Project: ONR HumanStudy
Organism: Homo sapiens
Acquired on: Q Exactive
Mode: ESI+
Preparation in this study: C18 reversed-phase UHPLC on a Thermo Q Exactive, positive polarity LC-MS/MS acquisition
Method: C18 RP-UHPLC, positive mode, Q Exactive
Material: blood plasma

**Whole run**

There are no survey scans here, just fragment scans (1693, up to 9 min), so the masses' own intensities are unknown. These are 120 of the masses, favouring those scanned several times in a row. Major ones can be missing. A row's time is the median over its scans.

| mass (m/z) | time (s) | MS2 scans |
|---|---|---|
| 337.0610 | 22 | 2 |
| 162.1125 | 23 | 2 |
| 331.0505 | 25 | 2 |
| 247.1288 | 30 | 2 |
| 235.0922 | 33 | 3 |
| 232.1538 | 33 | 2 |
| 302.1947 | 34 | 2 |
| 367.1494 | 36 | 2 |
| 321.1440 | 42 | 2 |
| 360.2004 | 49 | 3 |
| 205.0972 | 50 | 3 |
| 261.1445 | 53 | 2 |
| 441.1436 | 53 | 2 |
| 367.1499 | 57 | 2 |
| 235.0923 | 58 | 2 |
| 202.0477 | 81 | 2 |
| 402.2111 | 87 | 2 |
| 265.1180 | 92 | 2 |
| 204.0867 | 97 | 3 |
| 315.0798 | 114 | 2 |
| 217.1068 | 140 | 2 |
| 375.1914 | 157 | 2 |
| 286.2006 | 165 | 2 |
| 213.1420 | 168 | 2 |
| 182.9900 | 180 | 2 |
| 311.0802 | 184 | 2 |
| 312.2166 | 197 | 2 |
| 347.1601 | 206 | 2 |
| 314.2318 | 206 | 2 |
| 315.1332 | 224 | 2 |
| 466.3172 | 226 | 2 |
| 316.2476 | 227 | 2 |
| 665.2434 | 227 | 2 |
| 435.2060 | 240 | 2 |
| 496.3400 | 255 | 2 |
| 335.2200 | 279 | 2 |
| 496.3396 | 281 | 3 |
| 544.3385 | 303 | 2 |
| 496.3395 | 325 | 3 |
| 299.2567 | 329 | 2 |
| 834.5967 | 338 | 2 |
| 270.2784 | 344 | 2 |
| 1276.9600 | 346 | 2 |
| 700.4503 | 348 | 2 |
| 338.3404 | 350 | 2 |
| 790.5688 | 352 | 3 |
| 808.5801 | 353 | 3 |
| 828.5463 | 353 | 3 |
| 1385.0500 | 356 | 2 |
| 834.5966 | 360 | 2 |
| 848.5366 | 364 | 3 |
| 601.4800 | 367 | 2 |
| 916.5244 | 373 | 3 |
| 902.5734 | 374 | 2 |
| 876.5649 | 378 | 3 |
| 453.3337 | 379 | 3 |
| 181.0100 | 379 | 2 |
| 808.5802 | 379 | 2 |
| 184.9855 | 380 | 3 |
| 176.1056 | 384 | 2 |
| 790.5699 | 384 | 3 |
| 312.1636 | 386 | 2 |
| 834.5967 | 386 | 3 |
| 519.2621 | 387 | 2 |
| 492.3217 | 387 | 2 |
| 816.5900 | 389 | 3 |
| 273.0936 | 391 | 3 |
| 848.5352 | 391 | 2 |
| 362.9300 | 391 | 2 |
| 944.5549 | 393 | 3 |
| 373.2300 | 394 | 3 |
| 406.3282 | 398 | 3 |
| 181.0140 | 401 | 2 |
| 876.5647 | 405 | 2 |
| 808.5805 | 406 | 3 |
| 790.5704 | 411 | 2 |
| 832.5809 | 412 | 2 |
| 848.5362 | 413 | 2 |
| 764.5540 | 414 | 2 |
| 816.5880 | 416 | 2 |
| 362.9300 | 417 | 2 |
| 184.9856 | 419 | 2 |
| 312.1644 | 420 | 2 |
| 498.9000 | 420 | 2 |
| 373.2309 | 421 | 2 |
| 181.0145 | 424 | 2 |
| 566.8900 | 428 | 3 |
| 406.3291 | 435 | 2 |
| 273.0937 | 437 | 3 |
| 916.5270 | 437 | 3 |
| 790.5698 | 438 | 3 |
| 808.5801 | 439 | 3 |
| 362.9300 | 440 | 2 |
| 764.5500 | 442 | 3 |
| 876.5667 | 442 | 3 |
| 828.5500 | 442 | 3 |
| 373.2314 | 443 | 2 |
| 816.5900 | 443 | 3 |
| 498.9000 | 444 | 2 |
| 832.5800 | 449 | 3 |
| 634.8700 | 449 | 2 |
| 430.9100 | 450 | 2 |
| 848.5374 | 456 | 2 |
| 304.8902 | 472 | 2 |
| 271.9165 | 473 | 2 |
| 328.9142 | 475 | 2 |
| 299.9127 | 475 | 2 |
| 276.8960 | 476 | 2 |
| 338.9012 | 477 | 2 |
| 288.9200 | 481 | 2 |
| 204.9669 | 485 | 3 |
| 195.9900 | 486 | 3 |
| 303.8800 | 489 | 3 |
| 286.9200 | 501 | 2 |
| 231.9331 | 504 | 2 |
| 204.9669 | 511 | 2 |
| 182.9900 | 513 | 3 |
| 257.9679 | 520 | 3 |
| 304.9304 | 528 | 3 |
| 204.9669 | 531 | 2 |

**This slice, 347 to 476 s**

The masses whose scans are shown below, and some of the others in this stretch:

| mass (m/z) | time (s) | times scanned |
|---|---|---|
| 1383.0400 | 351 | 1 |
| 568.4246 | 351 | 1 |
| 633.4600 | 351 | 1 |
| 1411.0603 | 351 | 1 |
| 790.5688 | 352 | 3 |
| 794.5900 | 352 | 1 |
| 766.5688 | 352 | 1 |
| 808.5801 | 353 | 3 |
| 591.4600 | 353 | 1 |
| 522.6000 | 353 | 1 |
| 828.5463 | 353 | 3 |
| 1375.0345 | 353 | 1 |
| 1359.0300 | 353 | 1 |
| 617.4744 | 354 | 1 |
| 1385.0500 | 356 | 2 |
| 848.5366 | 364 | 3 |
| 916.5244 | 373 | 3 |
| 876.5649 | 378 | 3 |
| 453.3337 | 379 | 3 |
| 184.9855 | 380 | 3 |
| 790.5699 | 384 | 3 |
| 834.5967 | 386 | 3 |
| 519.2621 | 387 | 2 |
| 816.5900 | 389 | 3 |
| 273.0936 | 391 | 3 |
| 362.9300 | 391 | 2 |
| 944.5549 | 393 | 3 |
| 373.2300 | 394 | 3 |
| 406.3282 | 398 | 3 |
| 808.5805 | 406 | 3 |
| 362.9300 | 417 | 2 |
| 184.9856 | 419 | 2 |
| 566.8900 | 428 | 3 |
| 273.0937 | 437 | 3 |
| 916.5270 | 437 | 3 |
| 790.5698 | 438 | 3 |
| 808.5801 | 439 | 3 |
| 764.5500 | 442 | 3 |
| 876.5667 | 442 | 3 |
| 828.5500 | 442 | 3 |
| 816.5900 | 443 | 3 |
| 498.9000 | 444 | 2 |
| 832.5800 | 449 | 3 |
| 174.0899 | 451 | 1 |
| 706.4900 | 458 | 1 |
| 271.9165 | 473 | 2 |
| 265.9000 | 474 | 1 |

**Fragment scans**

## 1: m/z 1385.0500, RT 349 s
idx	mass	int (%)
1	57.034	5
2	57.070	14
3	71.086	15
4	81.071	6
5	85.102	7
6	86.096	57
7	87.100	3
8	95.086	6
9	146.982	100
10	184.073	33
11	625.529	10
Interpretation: Fragments with one fitting formula: 95.086 C7H11+, 86.096 C5H12N+, 85.102 C6H13+, 81.071 C6H9+, 71.086 C5H11+, 57.070 C4H9+. No formula scored well. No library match.

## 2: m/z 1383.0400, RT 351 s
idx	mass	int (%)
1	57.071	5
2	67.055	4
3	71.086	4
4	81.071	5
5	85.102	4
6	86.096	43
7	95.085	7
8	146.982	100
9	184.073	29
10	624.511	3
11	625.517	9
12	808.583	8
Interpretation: Fragments with one fitting formula: 95.085 C7H11+, 86.096 C5H12N+, 81.071 C6H9+. No formula scored well. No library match.

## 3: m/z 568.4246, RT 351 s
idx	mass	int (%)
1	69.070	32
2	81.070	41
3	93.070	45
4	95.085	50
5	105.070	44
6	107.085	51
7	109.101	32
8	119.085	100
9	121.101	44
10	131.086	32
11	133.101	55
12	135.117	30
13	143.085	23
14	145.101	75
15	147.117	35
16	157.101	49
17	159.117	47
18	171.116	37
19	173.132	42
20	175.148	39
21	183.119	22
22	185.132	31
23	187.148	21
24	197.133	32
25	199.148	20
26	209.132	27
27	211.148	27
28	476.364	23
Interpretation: Fragments with one fitting formula: 173.132 C13H17+, 171.116 C13H15+, 159.117 C12H15+, 157.101 C12H13+, 147.117 C11H15+, 145.101 C11H13+, 143.085 C11H11+, 135.117 C10H15+, 133.101 C10H13+, 131.086 C10H11+, 121.101 C9H13+, 119.085 C9H11+, 109.101 C8H13+, 107.085 C8H11+, 105.070 C8H9+, 95.085 C7H11+, 93.070 C7H9+, 81.070 C6H9+, 69.070 C5H9+. No formula scored well. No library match.

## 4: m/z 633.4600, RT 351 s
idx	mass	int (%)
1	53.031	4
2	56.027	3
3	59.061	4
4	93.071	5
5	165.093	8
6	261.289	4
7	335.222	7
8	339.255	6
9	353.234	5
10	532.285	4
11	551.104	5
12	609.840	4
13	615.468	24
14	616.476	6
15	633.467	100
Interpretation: Fragments with one fitting formula: 93.071 C7H9+, 59.061 C2H7N2+. No formula scored well. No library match.

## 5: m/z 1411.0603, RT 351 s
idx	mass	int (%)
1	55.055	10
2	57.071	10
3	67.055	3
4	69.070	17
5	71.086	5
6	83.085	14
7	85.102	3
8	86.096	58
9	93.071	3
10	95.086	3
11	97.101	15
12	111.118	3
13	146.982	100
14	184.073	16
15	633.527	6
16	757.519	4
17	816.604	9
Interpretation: Fragments with one fitting formula: 97.101 C7H13+, 86.096 C5H12N+, 83.085 C6H11+, 69.070 C5H9+, 57.071 C4H9+, 55.055 C4H7+. No formula scored well. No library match.

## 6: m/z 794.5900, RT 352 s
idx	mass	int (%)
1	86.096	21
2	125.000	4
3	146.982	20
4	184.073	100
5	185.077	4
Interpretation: A weak lead: PC O-34:1;O3, C42H84NO10P, [M+H]+.
Peak assignments: 184.073 C5H15NO4P+ | 125.000 C2H6O4P+ | 86.096 C5H12N+

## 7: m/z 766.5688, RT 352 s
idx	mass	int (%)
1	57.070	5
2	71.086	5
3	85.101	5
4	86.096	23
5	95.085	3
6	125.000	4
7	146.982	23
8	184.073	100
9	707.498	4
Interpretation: Best ion formula, uncertain: C44H81NO7P+. Likely class: Glycerophospholipids.
Peak assignments: 707.498 C41H72O7P+ (loss of C3H9N) | 184.073 C5H15NO4P+ | 86.096 C5H12N+ | 85.101 C6H13+ | 71.086 C5H11+ | 57.070 C4H9+

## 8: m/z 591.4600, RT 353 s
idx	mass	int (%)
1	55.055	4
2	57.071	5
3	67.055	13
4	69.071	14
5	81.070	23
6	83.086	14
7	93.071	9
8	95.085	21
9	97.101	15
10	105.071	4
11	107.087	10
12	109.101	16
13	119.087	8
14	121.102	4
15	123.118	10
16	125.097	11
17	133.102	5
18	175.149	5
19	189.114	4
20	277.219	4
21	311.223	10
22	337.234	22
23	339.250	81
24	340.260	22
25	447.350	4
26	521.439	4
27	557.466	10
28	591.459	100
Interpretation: Best ion formula, uncertain: C36H63O6+. A better scan would help confirm this.
Peak assignments: 591.459 C36H63O6+ (precursor) | 311.223 C18H31O4+ | 121.102 C9H13+ | 109.101 C8H13+ | 107.087 C8H11+ | 105.071 C8H9+ | 97.101 C7H13+ | 95.085 C7H11+ | 93.071 C7H9+ | 83.086 C6H11+ | 81.070 C6H9+ | 69.071 C5H9+ | 67.055 C5H7+ | 57.071 C4H9+ | 55.055 C4H7+

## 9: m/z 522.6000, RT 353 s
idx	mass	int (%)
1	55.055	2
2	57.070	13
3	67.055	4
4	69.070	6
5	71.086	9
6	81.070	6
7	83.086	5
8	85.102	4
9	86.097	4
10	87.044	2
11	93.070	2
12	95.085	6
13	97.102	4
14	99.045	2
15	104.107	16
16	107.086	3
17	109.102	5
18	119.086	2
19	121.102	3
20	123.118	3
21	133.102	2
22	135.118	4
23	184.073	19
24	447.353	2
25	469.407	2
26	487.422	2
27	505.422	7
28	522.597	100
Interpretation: Fragments with one fitting formula: 133.102 C10H13+, 123.118 C9H15+, 121.102 C9H13+, 119.086 C9H11+, 107.086 C8H11+, 104.107 C5H14NO+, 99.045 C5H7O2+, 97.102 C7H13+, 95.085 C7H11+, 93.070 C7H9+, 87.044 C4H7O2+, 86.097 C5H12N+, 85.102 C6H13+, 83.086 C6H11+, 81.070 C6H9+, 71.086 C5H11+, 69.070 C5H9+, 67.055 C5H7+, 57.070 C4H9+, 55.055 C4H7+. No formula scored well. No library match.

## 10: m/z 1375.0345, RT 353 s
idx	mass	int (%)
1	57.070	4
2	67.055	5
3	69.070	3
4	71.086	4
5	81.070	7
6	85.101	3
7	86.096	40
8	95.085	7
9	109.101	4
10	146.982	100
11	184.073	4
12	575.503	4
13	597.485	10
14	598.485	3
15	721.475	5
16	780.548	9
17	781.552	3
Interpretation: Fragments with one fitting formula: 95.085 C7H11+, 86.096 C5H12N+, 81.070 C6H9+. No formula scored well. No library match.

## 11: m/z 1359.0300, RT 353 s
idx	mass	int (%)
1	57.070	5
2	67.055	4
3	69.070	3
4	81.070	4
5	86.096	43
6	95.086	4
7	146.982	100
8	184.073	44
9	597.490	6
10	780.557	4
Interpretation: Fragments with one fitting formula: 86.096 C5H12N+, 57.070 C4H9+. No formula scored well. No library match.

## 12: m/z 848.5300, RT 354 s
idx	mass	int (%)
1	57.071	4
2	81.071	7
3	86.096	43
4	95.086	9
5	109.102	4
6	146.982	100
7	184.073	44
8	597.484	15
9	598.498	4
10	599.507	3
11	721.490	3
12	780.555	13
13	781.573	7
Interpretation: Fragments with one fitting formula: 95.086 C7H11+, 86.096 C5H12N+, 81.071 C6H9+. No formula scored well. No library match.

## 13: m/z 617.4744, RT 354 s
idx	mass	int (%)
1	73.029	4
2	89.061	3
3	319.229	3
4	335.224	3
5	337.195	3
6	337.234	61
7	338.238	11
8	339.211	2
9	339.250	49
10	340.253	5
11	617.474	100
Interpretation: Best ion formula, uncertain: C36H66NaO6+.
Peak assignments: 617.474 C36H66NaO6+ (precursor) | 339.250 C18H36NaO4+ | 337.234 C18H34NaO4+ | 335.224 C20H31O4+ | 73.029 C3H5O2+

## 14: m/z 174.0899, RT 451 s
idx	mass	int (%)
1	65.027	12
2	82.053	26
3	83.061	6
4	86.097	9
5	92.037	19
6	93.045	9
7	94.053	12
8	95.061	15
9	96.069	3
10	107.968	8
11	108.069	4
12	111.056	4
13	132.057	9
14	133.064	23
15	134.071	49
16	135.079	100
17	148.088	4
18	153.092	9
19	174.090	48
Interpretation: Fragments with one fitting formula: 95.061 C5H7N2+, 86.097 C5H12N+. No formula scored well. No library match.

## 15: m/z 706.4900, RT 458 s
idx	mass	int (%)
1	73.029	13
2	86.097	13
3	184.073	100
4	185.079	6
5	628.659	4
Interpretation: Fragments with one fitting formula: 86.097 C5H12N+, 73.029 C3H5O2+. No formula scored well. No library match.

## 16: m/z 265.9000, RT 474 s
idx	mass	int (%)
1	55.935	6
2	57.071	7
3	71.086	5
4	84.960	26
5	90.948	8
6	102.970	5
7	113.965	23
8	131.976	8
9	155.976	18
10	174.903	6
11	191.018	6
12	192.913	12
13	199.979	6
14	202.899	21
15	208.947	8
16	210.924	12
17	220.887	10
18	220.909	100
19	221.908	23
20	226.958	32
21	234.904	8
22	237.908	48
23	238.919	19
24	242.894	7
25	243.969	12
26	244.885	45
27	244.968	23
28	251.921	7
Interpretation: Reads as inorganic or metal-containing ion.

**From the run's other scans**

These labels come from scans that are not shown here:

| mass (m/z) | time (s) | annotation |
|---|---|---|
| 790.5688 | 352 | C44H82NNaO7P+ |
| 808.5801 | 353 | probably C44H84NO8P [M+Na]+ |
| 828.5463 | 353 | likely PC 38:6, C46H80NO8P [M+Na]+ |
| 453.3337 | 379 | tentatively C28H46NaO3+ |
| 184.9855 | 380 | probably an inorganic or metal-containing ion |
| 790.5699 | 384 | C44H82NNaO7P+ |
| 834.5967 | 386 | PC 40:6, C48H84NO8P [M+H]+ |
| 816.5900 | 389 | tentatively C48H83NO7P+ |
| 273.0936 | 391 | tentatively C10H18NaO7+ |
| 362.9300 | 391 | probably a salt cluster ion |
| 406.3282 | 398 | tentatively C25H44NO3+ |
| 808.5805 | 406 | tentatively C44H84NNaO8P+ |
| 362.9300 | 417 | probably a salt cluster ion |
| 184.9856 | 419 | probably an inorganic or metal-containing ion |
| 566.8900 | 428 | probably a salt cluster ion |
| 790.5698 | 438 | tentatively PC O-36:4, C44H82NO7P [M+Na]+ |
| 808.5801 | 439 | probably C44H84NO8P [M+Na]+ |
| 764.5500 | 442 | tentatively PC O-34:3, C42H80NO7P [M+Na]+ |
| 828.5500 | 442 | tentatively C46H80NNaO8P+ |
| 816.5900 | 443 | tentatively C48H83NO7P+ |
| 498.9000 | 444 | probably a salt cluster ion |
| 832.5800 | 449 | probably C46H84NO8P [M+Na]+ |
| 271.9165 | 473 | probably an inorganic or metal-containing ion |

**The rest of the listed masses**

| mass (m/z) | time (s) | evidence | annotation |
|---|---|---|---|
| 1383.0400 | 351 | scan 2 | unlabelled |
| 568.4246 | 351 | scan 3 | unlabelled |
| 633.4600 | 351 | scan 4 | unlabelled |
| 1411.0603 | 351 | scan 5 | unlabelled |
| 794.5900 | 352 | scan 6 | tentatively PC O-34:1;O3, C42H84NO10P [M+H]+ |
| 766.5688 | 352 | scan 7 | tentatively C44H81NO7P+ |
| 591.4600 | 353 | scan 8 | tentatively C36H63O6+ |
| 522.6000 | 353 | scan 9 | unlabelled |
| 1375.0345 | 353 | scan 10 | unlabelled |
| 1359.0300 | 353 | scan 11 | unlabelled |
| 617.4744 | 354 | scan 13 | tentatively C36H66NaO6+ |
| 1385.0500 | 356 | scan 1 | unlabelled |
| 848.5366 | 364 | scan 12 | unlabelled |
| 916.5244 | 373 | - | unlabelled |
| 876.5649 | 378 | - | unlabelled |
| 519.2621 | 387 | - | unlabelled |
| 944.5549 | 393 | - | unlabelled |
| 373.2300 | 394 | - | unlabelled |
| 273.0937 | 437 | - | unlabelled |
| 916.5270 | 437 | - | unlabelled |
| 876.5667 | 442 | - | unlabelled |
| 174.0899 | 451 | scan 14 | unlabelled |
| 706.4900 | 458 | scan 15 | unlabelled |
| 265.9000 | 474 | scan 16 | probably an inorganic or metal-containing ion |